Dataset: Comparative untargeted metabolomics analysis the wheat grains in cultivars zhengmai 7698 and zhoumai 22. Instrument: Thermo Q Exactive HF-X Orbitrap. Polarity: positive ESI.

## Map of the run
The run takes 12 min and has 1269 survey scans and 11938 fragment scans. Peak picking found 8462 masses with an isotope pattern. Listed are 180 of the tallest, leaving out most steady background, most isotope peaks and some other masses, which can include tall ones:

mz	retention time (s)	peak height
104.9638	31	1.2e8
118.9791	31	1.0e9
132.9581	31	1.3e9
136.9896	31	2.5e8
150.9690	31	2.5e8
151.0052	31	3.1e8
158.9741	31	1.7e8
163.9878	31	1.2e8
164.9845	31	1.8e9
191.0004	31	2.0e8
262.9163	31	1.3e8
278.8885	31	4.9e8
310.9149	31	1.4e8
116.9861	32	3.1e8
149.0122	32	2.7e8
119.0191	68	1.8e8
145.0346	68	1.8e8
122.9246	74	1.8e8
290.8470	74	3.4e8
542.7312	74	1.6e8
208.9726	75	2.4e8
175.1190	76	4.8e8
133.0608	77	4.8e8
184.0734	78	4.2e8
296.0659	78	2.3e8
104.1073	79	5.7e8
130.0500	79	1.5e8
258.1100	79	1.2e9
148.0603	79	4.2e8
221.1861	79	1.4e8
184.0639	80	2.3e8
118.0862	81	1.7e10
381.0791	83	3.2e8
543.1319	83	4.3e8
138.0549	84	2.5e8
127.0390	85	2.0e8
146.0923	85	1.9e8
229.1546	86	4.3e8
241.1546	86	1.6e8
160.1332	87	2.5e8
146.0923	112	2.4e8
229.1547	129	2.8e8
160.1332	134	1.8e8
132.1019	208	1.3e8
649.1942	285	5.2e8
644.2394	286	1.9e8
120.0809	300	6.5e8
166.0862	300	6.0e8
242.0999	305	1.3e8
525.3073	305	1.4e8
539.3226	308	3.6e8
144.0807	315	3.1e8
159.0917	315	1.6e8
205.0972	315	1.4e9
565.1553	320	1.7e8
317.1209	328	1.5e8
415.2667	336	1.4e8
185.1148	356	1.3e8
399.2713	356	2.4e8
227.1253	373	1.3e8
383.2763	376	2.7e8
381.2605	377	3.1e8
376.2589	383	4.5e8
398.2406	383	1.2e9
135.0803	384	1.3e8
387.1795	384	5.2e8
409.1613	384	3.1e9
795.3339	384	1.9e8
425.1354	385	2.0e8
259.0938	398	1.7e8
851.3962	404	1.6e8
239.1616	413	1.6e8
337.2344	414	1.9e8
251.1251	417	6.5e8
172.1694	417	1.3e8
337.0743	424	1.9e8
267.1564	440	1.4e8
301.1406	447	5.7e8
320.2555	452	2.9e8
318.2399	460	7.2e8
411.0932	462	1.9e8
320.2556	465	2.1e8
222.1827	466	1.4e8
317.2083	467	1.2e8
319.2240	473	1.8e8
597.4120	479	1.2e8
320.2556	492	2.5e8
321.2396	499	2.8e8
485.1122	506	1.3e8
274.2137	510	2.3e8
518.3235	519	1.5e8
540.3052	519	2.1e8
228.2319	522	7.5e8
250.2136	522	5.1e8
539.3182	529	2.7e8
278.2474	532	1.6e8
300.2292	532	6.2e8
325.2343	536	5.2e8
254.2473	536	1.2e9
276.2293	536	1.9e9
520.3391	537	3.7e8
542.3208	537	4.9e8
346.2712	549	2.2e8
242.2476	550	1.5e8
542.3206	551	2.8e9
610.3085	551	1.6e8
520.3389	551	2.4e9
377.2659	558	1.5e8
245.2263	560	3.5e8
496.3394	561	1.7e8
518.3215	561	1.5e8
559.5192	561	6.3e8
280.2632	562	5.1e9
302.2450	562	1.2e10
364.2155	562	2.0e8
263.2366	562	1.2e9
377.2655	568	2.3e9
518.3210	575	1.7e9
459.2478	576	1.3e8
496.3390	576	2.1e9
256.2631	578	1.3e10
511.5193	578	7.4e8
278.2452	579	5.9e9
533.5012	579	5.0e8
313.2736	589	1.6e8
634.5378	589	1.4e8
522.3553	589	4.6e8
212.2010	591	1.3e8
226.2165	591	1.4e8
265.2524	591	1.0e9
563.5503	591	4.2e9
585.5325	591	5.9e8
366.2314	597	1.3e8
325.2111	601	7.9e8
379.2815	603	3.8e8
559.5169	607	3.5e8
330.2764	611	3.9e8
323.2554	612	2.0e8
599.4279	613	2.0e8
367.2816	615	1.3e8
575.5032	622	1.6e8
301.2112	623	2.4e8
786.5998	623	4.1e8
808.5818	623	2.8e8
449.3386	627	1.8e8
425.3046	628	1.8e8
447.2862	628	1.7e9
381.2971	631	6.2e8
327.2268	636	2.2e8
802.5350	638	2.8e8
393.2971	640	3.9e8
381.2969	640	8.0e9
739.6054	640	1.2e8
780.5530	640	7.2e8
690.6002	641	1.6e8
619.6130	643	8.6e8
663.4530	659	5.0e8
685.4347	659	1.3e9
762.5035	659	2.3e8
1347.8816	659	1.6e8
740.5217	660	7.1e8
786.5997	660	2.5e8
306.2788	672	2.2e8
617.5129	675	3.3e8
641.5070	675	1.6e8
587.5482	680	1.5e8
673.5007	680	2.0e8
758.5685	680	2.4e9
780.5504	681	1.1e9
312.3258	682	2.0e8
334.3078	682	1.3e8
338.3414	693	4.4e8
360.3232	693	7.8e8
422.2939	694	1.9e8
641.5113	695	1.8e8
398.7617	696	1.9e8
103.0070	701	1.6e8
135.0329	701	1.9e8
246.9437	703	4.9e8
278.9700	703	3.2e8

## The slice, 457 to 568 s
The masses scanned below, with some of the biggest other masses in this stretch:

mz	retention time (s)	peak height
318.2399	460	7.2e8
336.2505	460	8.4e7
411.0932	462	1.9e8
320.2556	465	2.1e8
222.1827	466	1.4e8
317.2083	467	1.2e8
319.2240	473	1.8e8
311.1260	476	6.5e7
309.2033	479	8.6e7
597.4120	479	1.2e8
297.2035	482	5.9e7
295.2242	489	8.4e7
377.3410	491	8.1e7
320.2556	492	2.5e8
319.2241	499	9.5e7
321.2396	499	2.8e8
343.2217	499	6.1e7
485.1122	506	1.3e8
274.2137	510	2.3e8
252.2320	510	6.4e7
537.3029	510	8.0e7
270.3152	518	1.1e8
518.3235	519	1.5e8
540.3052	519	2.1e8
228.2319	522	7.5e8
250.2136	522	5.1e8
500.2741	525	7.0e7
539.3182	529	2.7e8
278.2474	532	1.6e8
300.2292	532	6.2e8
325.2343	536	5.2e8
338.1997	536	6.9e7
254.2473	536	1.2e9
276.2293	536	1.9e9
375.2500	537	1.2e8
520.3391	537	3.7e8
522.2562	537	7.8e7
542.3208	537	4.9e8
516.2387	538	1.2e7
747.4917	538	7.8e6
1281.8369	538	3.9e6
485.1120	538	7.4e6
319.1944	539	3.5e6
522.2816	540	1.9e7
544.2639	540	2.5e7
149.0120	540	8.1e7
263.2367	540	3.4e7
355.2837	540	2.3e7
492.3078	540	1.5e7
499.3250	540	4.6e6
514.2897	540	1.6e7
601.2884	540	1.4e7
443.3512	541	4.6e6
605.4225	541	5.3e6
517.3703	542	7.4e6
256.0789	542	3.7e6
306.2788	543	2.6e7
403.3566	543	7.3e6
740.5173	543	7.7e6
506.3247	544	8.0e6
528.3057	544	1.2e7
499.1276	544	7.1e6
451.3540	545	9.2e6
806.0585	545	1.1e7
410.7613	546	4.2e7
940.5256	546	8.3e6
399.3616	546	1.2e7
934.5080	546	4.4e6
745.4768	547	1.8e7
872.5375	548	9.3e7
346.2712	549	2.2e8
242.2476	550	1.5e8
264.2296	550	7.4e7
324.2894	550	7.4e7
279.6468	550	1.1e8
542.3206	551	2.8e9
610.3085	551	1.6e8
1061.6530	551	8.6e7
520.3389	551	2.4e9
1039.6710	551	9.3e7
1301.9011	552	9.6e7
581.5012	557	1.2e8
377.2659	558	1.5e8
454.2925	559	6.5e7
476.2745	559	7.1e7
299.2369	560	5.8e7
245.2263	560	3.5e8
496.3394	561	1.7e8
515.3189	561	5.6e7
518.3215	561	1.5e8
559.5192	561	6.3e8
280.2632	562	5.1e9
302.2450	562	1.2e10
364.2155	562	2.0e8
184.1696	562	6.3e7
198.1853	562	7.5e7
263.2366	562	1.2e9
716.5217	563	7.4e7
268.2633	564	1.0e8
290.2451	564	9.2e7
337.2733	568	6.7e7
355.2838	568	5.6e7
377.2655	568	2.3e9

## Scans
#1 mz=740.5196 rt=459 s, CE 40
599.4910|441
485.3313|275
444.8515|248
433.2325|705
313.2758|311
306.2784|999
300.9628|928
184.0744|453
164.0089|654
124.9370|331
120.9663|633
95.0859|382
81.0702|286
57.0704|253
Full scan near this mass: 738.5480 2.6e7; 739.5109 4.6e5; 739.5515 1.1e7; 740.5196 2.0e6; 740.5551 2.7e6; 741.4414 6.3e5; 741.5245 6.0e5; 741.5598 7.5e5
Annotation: C39H76NNaO8P+; most likely C39H76NO8P as [M+Na]+. No structure assigned. Confidence 0.88. Class: Glycerophospholipids. The spectrum may be mixed.
Peak formulas, by exact mass:
- 57.0704 = C4H9+
- 81.0702 = C6H9+
- 95.0859 = C7H11+
- 164.0089 = C2H8NNaO4P+
- 313.2758 = C19H37O3+
- 433.2325 = C19H39NaO7P+

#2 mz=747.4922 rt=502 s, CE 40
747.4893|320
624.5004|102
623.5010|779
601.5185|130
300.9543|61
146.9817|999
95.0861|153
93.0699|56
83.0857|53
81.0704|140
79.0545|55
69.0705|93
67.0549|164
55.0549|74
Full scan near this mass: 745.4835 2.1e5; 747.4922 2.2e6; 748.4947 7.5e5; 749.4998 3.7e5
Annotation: Low-mass fragments fit 95.0861 C7H11+, 93.0699 C7H9+, 83.0857 C6H11+, 81.0704 C6H9+, 79.0545 C6H7+, 69.0705 C5H9+, 67.0549 C5H7+, 55.0549 C4H7+. Ranked ion formulas (unconfirmed): C41H73NaO8P+ 0.41.

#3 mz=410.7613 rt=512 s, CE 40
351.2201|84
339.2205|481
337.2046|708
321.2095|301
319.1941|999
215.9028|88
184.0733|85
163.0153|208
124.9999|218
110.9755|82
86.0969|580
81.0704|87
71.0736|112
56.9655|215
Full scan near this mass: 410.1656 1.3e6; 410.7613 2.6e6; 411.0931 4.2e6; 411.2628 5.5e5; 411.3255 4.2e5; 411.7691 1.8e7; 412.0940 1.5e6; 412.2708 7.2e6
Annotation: Low-mass fragments fit 86.0969 C5H12N+, 81.0704 C6H9+. The spectrum may be mixed.

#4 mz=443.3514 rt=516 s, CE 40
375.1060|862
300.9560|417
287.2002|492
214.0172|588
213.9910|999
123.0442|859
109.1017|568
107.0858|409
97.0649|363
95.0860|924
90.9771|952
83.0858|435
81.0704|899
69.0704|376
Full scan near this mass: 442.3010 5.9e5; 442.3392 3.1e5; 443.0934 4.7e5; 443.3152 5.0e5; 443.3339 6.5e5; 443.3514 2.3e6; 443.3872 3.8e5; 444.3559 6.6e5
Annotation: C29H47O3+; most likely C29H46O3 as [M+H]+. No structure assigned. Confidence 0.79. Class: Steroids and steroid derivatives.
Peak formulas, by exact mass:
- 69.0704 = C5H9+
- 81.0704 = C6H9+
- 83.0858 = C6H11+
- 95.0860 = C7H11+
- 97.0649 = C6H9O+
- 107.0858 = C8H11+
- 109.1017 = C8H13+
- 123.0442 = C7H7O2+
- 287.2002 = C19H27O2+ loss of C10H20O

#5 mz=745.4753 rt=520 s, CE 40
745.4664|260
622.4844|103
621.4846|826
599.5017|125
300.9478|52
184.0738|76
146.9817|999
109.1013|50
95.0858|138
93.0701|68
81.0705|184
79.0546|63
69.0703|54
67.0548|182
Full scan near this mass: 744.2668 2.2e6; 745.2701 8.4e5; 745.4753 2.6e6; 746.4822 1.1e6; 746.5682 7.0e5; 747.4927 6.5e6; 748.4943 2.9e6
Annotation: Low-mass fragments fit 109.1013 C8H13+, 95.0858 C7H11+, 93.0701 C7H9+, 81.0705 C6H9+, 79.0546 C6H7+, 69.0703 C5H9+, 67.0548 C5H7+.

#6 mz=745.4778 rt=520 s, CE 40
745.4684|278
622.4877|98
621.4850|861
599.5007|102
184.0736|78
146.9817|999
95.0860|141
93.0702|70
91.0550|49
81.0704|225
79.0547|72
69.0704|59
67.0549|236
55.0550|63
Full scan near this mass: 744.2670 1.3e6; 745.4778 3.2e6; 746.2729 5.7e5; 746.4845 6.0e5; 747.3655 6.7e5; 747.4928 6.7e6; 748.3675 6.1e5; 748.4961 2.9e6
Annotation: Low-mass fragments fit 95.0860 C7H11+, 93.0702 C7H9+, 81.0704 C6H9+, 79.0547 C6H7+, 69.0704 C5H9+, 67.0549 C5H7+, 55.0550 C4H7+. Ranked ion formulas (unconfirmed): C41H71NaO8P+ 0.19.

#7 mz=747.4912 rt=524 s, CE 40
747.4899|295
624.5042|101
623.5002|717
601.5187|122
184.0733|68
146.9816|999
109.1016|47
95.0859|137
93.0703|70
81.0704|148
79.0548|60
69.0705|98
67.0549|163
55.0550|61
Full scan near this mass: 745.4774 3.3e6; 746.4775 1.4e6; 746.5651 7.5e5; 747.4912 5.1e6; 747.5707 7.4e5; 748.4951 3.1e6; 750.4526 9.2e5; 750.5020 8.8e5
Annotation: Low-mass fragments fit 95.0859 C7H11+, 93.0703 C7H9+, 81.0704 C6H9+, 79.0548 C6H7+, 69.0705 C5H9+, 67.0549 C5H7+, 55.0550 C4H7+. Ranked ion formulas (unconfirmed): C41H73NaO8P+ 0.24.

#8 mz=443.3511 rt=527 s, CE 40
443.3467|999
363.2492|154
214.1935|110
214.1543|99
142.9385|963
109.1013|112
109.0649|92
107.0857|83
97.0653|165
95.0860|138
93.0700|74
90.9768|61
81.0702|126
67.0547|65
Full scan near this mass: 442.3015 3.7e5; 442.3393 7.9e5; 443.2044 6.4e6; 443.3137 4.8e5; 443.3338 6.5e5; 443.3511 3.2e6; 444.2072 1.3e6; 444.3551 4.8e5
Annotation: C29H47O3+; most likely C29H46O3 as [M+H]+. No structure assigned. The spectrum may be mixed.

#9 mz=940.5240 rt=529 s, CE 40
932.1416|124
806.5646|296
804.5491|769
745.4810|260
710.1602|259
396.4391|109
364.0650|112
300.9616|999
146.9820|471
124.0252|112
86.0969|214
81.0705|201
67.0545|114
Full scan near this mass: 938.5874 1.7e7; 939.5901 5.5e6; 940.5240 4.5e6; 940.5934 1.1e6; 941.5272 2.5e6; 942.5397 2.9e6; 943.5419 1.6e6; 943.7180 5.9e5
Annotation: Low-mass fragments fit 86.0969 C5H12N+, 81.0705 C6H9+, 67.0545 C5H7+. Often a marker: 86.0969 (leucine or isoleucine immonium); isomers are possible.

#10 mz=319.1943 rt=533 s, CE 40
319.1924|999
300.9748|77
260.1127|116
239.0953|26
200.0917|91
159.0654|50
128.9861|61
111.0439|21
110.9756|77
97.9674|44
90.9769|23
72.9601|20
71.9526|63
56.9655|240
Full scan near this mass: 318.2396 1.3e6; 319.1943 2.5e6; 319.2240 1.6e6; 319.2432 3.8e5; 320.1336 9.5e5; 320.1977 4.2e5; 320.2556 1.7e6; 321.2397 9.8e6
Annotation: Unknown.

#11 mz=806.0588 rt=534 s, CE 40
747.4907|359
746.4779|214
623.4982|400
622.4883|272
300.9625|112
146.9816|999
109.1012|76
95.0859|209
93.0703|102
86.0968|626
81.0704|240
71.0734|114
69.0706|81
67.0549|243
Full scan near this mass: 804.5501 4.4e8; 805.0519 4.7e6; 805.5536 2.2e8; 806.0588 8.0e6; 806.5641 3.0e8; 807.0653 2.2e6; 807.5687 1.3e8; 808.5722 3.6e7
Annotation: Low-mass fragments fit 109.1012 C8H13+, 95.0859 C7H11+, 93.0703 C7H9+, 86.0968 C5H12N+, 81.0704 C6H9+, 69.0706 C5H9+, 67.0549 C5H7+. Often a marker: 86.0968 (leucine or isoleucine immonium); isomers are possible. The spectrum may be mixed.

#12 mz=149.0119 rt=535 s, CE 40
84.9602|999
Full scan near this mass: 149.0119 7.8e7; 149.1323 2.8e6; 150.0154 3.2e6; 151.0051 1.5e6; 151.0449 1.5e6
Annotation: Likely inorganic or metal-containing ion. Confidence 0.65.

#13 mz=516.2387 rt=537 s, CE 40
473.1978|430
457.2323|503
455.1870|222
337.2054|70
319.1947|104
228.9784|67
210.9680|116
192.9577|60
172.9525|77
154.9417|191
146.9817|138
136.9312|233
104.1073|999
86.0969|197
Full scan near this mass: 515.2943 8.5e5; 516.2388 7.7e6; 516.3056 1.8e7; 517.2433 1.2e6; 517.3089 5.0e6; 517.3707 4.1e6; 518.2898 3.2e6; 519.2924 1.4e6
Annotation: Low-mass fragments fit 104.1073 C5H14NO+, 86.0969 C5H12N+. Often a marker: 104.1073 (choline), 86.0969 (leucine or isoleucine immonium); isomers are possible. The spectrum may be mixed.

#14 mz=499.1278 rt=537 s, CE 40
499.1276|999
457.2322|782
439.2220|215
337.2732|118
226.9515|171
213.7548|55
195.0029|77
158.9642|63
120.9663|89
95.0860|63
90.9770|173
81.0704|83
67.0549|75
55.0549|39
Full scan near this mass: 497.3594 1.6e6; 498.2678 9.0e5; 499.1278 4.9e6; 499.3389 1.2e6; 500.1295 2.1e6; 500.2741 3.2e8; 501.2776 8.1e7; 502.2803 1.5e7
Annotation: Low-mass fragments fit 95.0860 C7H11+, 81.0704 C6H9+, 67.0549 C5H7+, 55.0549 C4H7+.

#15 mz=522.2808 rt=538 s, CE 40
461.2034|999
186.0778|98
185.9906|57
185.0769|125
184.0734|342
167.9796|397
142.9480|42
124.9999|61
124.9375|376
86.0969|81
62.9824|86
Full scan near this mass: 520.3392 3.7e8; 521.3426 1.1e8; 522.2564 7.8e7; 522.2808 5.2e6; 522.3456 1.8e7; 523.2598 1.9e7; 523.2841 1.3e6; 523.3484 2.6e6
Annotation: Ion formula probably C24H45NO9P+. This ion alone may not settle the call. Much of the strong signal is not assigned to this ion. The spectrum may be mixed.

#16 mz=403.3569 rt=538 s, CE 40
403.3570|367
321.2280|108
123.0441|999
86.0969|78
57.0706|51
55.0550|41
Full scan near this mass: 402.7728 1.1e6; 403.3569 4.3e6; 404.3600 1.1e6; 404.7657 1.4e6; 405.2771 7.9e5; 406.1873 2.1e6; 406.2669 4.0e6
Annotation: C27H47O2+; most likely C27H46O2 as [M+H]+. No structure assigned. A better scan would help confirm this. Confidence 0.72.
Peak formulas, by exact mass:
- 55.0550 = C4H7+
- 57.0706 = C4H9+
- 123.0441 = C7H7O2+
- 403.3570 = C27H47O2+ precursor

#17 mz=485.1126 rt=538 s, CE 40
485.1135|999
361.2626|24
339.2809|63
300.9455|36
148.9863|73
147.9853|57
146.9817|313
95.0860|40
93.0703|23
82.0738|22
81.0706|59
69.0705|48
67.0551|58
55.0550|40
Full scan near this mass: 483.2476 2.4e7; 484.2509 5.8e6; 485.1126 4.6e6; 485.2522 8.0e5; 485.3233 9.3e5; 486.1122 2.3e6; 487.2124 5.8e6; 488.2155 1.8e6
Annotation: Low-mass fragments fit 95.0860 C7H11+, 93.0703 C7H9+, 81.0706 C6H9+, 69.0705 C5H9+, 67.0551 C5H7+, 55.0550 C4H7+.

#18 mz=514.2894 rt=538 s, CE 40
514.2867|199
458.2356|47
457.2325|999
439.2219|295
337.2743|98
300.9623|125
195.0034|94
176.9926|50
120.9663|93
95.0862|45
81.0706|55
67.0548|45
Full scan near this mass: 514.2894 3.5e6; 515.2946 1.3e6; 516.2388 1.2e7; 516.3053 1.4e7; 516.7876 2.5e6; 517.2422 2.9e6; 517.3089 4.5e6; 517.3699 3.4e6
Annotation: C24H46NNaO7P+; most likely C24H46NO7P as [M+Na]+. No structure assigned. Confidence 0.89. Class: Glycerophospholipids.
Peak formulas, by exact mass:
- 67.0548 = C5H7+
- 81.0706 = C6H9+
- 95.0862 = C7H11+
- 176.9926 = C3H7NaO5P+
- 195.0034 = C3H9NaO6P+
- 337.2743 = C21H37O3+ loss of C3H9NNaO4P
- 439.2219 = C21H37NaO6P+ loss of C3H9NO
- 457.2325 = C21H39NaO7P+ loss of C3H7N
- 514.2867 = C24H46NNaO7P+ precursor
Ranked candidates for C24H46NO7P [M+Na]+:
- CCCCCC=CCC=CCCCCCCCC(=O)OCC(O)COP(=O)(O)OCCNC (in silico) (19%)
- CCCCCC=CCC=CCCCCCCCC(=O)OC(CO)COP(=O)(O)OCCNC (in silico) (3%)
- other (78%)

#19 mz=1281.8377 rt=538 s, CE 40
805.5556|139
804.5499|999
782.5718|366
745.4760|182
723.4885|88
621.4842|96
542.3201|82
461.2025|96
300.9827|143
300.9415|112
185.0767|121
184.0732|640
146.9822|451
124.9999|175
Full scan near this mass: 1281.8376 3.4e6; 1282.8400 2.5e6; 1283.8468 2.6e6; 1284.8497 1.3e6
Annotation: Not annotated.

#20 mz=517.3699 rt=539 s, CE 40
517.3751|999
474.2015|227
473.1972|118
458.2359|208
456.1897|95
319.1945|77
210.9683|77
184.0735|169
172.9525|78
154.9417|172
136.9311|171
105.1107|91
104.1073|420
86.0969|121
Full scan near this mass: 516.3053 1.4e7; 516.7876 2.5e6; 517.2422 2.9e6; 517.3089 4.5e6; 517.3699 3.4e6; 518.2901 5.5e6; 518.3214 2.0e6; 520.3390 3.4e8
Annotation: Low-mass fragments fit 104.1073 C5H14NO+, 86.0969 C5H12N+. Often a marker: 104.1073 (choline); isomers are possible. The spectrum may be mixed.

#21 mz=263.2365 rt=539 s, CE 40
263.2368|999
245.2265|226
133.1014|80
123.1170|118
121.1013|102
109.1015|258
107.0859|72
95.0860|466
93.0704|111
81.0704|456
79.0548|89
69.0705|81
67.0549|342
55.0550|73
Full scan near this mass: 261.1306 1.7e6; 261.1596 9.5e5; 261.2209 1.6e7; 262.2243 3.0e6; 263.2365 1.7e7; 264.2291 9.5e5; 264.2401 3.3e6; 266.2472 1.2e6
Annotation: The ion is C18H31O+. Confidence 1.00. Class: Fatty Acyls.
Peak formulas, by exact mass:
- 55.0550 = C4H7+
- 67.0549 = C5H7+ loss of C13H24O
- 69.0705 = C5H9+ loss of C13H22O
- 79.0548 = C6H7+ loss of C12H24O
- 81.0704 = C6H9+ loss of C12H22O
- 93.0704 = C7H9+ loss of C11H22O
- 95.0860 = C7H11+ loss of C11H20O
- 107.0859 = C8H11+ loss of C10H20O
- 109.1015 = C8H13+ loss of C10H18O
- 121.1013 = C9H13+ loss of C9H18O
- 123.1170 = C9H15+ loss of C9H16O
- 133.1014 = C10H13+ loss of C8H18O
- 245.2265 = C18H29+ loss of H2O
- 263.2368 = C18H31O+ precursor

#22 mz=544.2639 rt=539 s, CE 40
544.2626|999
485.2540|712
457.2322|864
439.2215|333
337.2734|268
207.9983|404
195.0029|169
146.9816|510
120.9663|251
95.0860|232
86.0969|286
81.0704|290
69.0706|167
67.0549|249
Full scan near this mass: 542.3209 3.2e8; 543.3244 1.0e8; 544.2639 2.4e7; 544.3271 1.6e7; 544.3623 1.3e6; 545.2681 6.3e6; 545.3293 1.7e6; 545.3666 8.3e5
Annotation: A weak lead: LPS 18:2, C24H44NO9P, [M+Na]+. Confidence 0.67.
Peak formulas, by exact mass:
- 67.0549 = C5H7+
- 69.0706 = C5H9+
- 81.0704 = C6H9+
- 86.0969 = C5H12N+
- 95.0860 = C7H11+
- 146.9816 = C2H5NaO4P+
- 195.0029 = C3H9NaO6P+
- 207.9983 = C3H8NNaO6P+
- 457.2322 = C21H39NaO7P+ loss of C3H5NO2
- 544.2626 = C24H44NNaO9P+ precursor

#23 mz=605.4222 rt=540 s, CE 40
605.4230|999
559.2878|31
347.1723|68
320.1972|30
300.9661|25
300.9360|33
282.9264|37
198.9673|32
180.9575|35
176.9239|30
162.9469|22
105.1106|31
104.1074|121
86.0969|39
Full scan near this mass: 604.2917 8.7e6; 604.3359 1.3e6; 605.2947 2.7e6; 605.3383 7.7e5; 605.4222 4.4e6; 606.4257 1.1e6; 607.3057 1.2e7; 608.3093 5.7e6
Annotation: Low-mass fragments fit 104.1074 C5H14NO+, 86.0969 C5H12N+. Often a marker: 104.1074 (choline), 86.0969 (leucine or isoleucine immonium); isomers are possible.

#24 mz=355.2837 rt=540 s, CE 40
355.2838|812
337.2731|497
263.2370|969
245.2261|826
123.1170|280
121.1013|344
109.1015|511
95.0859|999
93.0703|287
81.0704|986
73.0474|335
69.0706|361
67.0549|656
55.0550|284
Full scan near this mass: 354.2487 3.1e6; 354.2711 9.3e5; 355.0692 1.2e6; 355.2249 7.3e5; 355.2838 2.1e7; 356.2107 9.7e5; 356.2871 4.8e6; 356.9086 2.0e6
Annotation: C21H39O4+; most likely C21H38O4 as [M+H]+. No structure assigned. Confidence 0.96.
Peak formulas, by exact mass:
- 55.0550 = C4H7+
- 67.0549 = C5H7+
- 69.0706 = C5H9+
- 81.0704 = C6H9+
- 93.0703 = C7H9+
- 95.0859 = C7H11+
- 109.1015 = C8H13+
- 121.1013 = C9H13+
- 123.1170 = C9H15+
- 245.2261 = C18H29+
- 263.2370 = C18H31O+ loss of C3H8O3
- 337.2731 = C21H37O3+ loss of H2O
- 355.2838 = C21H39O4+ precursor

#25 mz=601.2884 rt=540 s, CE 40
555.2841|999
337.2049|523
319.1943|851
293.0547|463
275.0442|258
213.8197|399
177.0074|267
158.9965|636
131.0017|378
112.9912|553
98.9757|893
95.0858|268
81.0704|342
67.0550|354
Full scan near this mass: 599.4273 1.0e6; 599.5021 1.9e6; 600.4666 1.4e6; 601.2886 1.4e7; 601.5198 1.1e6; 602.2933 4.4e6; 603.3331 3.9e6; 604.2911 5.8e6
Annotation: Precursor loses CH2O2 to 555.2841. Low-mass fragments fit 95.0858 C7H11+, 81.0704 C6H9+, 67.0550 C5H7+. Ranked ion formulas (unconfirmed): C27H45N4O9S+ 0.37.

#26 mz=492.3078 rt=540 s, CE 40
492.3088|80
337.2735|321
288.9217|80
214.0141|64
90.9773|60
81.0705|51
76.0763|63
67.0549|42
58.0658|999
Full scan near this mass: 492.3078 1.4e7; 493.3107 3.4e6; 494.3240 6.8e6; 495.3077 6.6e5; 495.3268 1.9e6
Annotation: Elutes with scan 18, and together they fit one molecule, C24H46NO7P, as [M+Na]+ there and [M+H]+ here. That would make the ion C24H47NO7P+.
Peak formulas, by exact mass:
- 58.0658 = C3H8N+
- 67.0549 = C5H7+
- 76.0763 = C3H10NO+
- 81.0705 = C6H9+
- 337.2735 = C21H37O3+ loss of C3H10NO4P
- 492.3088 = C24H47NO7P+ precursor
Ranked candidates for C24H46NO7P [M+H]+:
- CCCCCC=CCC=CCCCCCCCC(=O)OCC(O)COP(=O)(O)OCCNC (in silico) (16%)
- CCCCCC=CCC=CCCCCCCCC(=O)OC(CO)COP(=O)(O)OCCNC (in silico) (6%)
- other (78%)

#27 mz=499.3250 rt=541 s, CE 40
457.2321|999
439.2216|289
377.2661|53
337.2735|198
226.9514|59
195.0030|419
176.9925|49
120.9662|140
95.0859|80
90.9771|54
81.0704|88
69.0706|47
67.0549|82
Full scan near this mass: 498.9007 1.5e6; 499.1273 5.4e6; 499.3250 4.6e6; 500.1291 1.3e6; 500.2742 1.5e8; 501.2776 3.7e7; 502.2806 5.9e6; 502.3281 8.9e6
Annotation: Low-mass fragments fit 95.0859 C7H11+, 81.0704 C6H9+, 67.0549 C5H7+. The spectrum may be mixed.

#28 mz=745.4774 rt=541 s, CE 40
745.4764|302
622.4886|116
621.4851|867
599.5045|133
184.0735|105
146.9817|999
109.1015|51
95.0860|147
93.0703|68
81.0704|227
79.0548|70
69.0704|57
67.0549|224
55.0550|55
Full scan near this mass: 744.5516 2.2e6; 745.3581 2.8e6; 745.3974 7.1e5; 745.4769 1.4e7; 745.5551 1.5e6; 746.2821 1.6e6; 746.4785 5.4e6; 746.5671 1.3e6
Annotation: Low-mass fragments fit 109.1015 C8H13+, 95.0860 C7H11+, 93.0703 C7H9+, 81.0704 C6H9+, 79.0548 C6H7+, 69.0704 C5H9+, 67.0549 C5H7+, 55.0550 C4H7+. Ranked ion formulas (unconfirmed): C41H71NaO8P+ 0.13.

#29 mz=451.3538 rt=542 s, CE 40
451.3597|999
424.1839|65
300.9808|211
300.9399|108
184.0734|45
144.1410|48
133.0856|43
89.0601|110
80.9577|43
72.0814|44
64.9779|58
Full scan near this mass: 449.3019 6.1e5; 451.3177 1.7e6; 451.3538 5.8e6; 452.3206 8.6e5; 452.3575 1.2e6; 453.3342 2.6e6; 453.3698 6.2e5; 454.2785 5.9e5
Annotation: Low-mass fragments fit 89.0601 C4H9O2+, 72.0814 C4H10N+. Often a marker: 89.0601 (polyethylene glycol unit); isomers are possible.

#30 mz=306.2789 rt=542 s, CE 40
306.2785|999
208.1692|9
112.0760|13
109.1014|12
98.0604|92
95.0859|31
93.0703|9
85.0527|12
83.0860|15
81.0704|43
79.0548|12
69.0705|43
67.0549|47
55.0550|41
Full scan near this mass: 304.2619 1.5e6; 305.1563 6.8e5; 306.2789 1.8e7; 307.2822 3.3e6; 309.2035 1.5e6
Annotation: C20H36NO+; most likely C20H35NO as [M+H]+. No structure assigned. Confidence 0.73.
Peak formulas, by exact mass:
- 55.0550 = C4H7+
- 67.0549 = C5H7+
- 69.0705 = C5H9+
- 79.0548 = C6H7+
- 81.0704 = C6H9+
- 83.0860 = C6H11+
- 93.0703 = C7H9+
- 95.0859 = C7H11+
- 98.0604 = C5H8NO+
- 109.1014 = C8H13+ loss of C12H23NO
- 112.0760 = C6H10NO+ loss of C14H26
- 208.1692 = C13H22NO+ loss of C7H14
- 306.2785 = C20H36NO+ precursor

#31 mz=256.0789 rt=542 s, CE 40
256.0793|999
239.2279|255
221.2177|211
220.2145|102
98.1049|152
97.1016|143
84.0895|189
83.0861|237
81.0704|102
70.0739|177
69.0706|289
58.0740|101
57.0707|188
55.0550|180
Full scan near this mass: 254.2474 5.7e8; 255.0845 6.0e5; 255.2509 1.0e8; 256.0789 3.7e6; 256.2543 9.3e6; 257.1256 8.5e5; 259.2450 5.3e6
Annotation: Low-mass fragments fit 69.0706 C5H9+, 57.0707 C4H9+, 55.0550 C4H7+. The spectrum may be mixed.

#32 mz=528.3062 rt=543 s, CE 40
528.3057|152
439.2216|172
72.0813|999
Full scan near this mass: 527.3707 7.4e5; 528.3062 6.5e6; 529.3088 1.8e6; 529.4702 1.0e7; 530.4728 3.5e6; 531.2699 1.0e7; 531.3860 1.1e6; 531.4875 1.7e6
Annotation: C25H48NNaO7P+; most likely C25H48NO7P as [M+Na]+. No structure assigned. Confidence 0.92. Class: Glycerophospholipids. This ion alone may not settle the call.
Peak formulas, by exact mass:
- 72.0813 = C4H10N+
- 439.2216 = C21H37NaO6P+ loss of C4H11NO
- 528.3057 = C25H48NNaO7P+ precursor

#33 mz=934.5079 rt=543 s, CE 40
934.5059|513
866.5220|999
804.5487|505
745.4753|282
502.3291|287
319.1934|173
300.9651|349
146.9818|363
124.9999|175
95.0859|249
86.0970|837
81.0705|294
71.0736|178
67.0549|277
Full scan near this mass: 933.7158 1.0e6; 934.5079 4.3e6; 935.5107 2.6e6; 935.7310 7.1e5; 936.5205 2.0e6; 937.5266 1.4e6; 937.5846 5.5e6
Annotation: Low-mass fragments fit 95.0859 C7H11+, 86.0970 C5H12N+, 81.0705 C6H9+, 67.0549 C5H7+. Often a marker: 86.0970 (leucine or isoleucine immonium); isomers are possible.

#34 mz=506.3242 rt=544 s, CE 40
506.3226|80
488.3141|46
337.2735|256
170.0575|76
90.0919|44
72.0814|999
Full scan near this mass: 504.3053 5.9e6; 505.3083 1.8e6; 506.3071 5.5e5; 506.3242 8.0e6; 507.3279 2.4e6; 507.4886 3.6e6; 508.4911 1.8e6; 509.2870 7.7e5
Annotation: Elutes with scan 32, and together they fit one molecule, C25H48NO7P, as [M+Na]+ there and [M+H]+ here. That would make the ion C25H49NO7P+.
Peak formulas, by exact mass:
- 72.0814 = C4H10N+
- 90.0919 = C4H12NO+
- 170.0575 = C4H13NO4P+
- 337.2735 = C21H37O3+ loss of C4H12NO4P
- 488.3141 = C25H47NO6P+ loss of H2O
- 506.3226 = C25H49NO7P+ precursor
Ranked candidates for C25H48NO7P [M+H]+:
- CCCCCC=CCC=CCCCCCCCC(=O)OC(CO)COP(=O)(O)OCCN(C)C (23%)
- CCCCCC=CCC=CCCCCCCCC(=O)OCC(O)COP(=O)(O)OCCN(C)C (in silico) (16%)
- other (61%)

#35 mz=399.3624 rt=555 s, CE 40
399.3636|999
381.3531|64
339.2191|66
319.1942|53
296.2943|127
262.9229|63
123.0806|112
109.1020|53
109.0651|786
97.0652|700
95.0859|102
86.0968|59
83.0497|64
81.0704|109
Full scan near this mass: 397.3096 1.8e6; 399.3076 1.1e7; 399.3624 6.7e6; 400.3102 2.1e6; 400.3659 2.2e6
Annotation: [M+H]+ of C28H46O; best candidate, uncertain: campest-4-en-3-one, CC(C)C(C)CCC(C)C1CCC2C3CCC4=CC(=O)CCC4(C)C3CCC12C. Confidence 0.66. Class: Steroids and steroid derivatives. The spectrum may be mixed.
Peak formulas, by exact mass:
- 81.0704 = C6H9+
- 83.0497 = C5H7O+
- 95.0859 = C7H11+
- 97.0652 = C6H9O+
- 109.0651 = C7H9O+
- 109.1020 = C8H13+
- 123.0806 = C8H11O+
- 381.3531 = C28H45+ loss of H2O
- 399.3636 = C28H47O+ precursor
Ranked candidates for C28H46O [M+H]+:
- campest-4-en-3-one, CC(C)C(C)CCC(C)C1CCC2C3CCC4=CC(=O)CCC4(C)C3CCC12C (66%)
- CCC(C)CCCC(C)C1CCC2C3CCC4=CC(=O)CCC4(C)C3CCC12C (3%)
- other (31%)

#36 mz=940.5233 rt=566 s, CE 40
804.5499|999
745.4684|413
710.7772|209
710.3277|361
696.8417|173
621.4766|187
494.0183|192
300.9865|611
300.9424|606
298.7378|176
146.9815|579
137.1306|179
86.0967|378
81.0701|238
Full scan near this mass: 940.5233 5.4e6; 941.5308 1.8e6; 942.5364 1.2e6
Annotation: Low-mass fragments fit 86.0967 C5H12N+, 81.0701 C6H9+. Often a marker: 86.0967 (leucine or isoleucine immonium); isomers are possible.

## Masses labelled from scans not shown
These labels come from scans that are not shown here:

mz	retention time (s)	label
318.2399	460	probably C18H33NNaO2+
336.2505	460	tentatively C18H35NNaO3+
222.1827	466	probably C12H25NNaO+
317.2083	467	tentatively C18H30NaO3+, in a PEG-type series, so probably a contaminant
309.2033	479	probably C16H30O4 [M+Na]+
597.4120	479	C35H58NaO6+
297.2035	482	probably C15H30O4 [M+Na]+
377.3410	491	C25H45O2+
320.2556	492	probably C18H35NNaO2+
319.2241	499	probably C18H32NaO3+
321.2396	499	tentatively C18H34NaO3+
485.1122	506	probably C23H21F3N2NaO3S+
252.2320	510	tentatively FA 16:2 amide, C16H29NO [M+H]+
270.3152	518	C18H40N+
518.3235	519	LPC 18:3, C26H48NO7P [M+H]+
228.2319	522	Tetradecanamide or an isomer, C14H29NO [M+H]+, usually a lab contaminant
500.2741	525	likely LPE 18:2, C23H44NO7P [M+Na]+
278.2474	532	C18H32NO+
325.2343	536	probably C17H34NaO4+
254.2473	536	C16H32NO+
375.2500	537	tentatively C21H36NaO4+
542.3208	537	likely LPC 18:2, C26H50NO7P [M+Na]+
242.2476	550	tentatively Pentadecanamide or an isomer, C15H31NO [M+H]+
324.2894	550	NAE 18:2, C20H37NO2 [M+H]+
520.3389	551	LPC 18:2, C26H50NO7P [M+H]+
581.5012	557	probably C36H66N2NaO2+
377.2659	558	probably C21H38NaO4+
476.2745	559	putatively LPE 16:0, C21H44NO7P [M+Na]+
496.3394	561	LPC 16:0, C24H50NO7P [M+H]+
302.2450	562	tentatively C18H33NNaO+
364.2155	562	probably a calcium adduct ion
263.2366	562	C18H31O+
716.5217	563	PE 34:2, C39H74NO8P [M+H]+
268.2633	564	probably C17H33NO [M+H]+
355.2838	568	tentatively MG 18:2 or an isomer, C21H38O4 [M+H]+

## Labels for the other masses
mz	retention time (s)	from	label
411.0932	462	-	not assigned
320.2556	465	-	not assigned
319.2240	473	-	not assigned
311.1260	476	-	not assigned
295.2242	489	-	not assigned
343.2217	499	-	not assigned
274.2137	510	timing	probably [M+Na]+ of the molecule that gives 252.2320 (tentatively FA 16:2 amide)
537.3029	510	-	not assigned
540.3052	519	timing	probably [M+Na]+ of the molecule that gives 518.3235 (LPC 18:3)
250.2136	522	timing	probably [M+Na]+ of the molecule that gives 228.2319 (Tetradecanamide or an isomer), usually a lab contaminant
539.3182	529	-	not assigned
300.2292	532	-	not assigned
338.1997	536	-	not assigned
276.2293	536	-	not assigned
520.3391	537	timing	probably [M+H]+ of the molecule that gives 542.3208 (likely LPC 18:2)
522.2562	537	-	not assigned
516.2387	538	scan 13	not assigned
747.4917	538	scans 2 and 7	not assigned
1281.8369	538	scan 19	not assigned
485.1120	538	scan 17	not assigned
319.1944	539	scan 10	not assigned
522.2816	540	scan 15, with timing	probably [M+H]+ of the molecule that gives 544.2639 (tentatively LPS 18:2)
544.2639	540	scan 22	tentatively LPS 18:2, C24H44NO9P [M+Na]+
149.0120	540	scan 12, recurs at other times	probably an inorganic or metal-containing ion (perhaps background, or a peak's tail)
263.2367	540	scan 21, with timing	C18H31O+, probably an in-source fragment of the molecule that gives 355.2837 (C21H38O4)
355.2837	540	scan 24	probably C21H38O4 [M+H]+
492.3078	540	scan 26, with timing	probably [M+H]+ of the molecule that gives 514.2897 (C24H46NO7P)
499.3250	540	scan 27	not assigned
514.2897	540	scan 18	probably C24H46NO7P [M+Na]+
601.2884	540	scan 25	not assigned
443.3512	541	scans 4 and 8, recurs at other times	probably C29H46O3 [M+H]+ (perhaps background, or a peak's tail)
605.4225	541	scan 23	not assigned
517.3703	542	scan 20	not assigned
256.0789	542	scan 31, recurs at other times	not assigned (perhaps background, or a peak's tail)
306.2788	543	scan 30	probably C20H35NO [M+H]+
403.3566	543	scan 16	probably C27H46O2 [M+H]+
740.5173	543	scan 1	probably C39H76NO8P [M+Na]+ (the spectrum may be mixed)
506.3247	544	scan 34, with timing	probably [M+H]+ of the molecule that gives 528.3057 (C25H48NO7P)
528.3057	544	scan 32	probably C25H48NO7P [M+Na]+
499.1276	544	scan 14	not assigned
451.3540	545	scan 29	not assigned
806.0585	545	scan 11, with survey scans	probably an isotope peak of 805.0516
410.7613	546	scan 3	not assigned
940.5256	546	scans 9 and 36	not assigned
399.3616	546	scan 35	tentatively campest-4-en-3-one, C28H46O [M+H]+ (the spectrum may be mixed)
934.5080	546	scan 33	not assigned
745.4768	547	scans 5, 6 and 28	not assigned
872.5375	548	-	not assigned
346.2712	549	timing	probably [M+Na]+ of the molecule that gives 324.2894 (NAE 18:2)
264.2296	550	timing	probably [M+Na]+ of the molecule that gives 242.2476 (tentatively Pentadecanamide or an isomer)
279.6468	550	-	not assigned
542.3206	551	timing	probably [M+Na]+ of the molecule that gives 520.3389 (LPC 18:2)
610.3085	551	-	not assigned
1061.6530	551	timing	probably [2M+Na]+ of the molecule that gives 520.3389 (LPC 18:2)
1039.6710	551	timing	probably [2M+H]+ of the molecule that gives 520.3389 (LPC 18:2)
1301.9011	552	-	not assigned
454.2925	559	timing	probably [M+H]+ of the molecule that gives 476.2745 (putatively LPE 16:0)
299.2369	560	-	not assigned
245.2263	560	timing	probably [M+H-H2O]+ of the molecule that gives 263.2366 (C18H30O)
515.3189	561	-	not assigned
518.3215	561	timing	probably [M+Na]+ of the molecule that gives 496.3394 (LPC 16:0)
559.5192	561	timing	probably [2M+H]+ of the molecule that gives 302.2450 (tentatively C18H33NO)
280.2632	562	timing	probably [M+H]+ of the molecule that gives 302.2450 (tentatively C18H33NO)
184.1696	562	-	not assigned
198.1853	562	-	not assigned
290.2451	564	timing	probably [M+Na]+ of the molecule that gives 268.2633 (C17H33NO)
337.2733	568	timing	probably [M+H-H2O]+ of the molecule that gives 355.2838 (tentatively MG 18:2 or an isomer)
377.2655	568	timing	probably [M+Na]+ of the molecule that gives 355.2838 (tentatively MG 18:2 or an isomer)

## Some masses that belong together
- At 510 s, 2 masses probably come from one molecule, tentatively FA 16:2 amide (C16H29NO): 252.2320 [M+H]+ and 274.2137 [M+Na]+.
- At 519 s, 2 masses probably come from one molecule, LPC 18:3 (C26H48NO7P): 518.3235 [M+H]+ and 540.3052 [M+Na]+.
- At 522 s, 2 masses probably come from one molecule, Tetradecanamide or an isomer (C14H29NO), usually a lab contaminant: 228.2319 [M+H]+ and 250.2136 [M+Na]+.
- At 537 s, 2 masses probably come from one molecule, likely LPC 18:2 (C26H50NO7P): 542.3208 [M+Na]+ and 520.3391 [M+H]+.
- At 540 s, 2 masses probably come from one molecule, tentatively LPS 18:2 (C24H44NO9P): 544.2639 [M+Na]+ and 522.2816 [M+H]+.
- At 540 s, 2 masses probably come from one molecule, C21H38O4: 355.2837 [M+H]+ and 263.2367 fragment.
- At 540 s, 2 masses probably come from one molecule, C24H46NO7P: 514.2897 [M+Na]+ and 492.3078 [M+H]+.
- At 544 s, 2 masses probably come from one molecule, C25H48NO7P: 528.3057 [M+Na]+ and 506.3247 [M+H]+.
- At 550 s, 2 masses probably come from one molecule, NAE 18:2 (C20H37NO2): 324.2894 [M+H]+ and 346.2712 [M+Na]+.
- At 550 s, 2 masses probably come from one molecule, tentatively Pentadecanamide or an isomer (C15H31NO): 242.2476 [M+H]+ and 264.2296 [M+Na]+.
- At 551 s, 4 masses probably come from one molecule, LPC 18:2 (C26H50NO7P): 520.3389 [M+H]+, 542.3206 [M+Na]+, 1039.6710 [2M+H]+ and 1061.6530 [2M+Na]+.
- At 559 s, 2 masses probably come from one molecule, putatively LPE 16:0 (C21H44NO7P): 476.2745 [M+Na]+ and 454.2925 [M+H]+.
- At 561 s, 2 masses probably come from one molecule, LPC 16:0 (C24H50NO7P): 496.3394 [M+H]+ and 518.3215 [M+Na]+.
- At 562 s, 3 masses probably come from one molecule, C18H33NO: 302.2450 [M+Na]+, 280.2632 [M+H]+ and 559.5192 [2M+H]+.
- At 562 s, 2 masses probably come from one molecule, C18H30O: 263.2366 [M+H]+ and 245.2263 [M+H-H2O]+.
- At 564 s, 2 masses probably come from one molecule, C17H33NO: 268.2633 [M+H]+ and 290.2451 [M+Na]+.
- At 568 s, 3 masses probably come from one molecule, tentatively MG 18:2 or an isomer (C21H38O4): 355.2838 [M+H]+, 377.2655 [M+Na]+ and 337.2733 [M+H-H2O]+.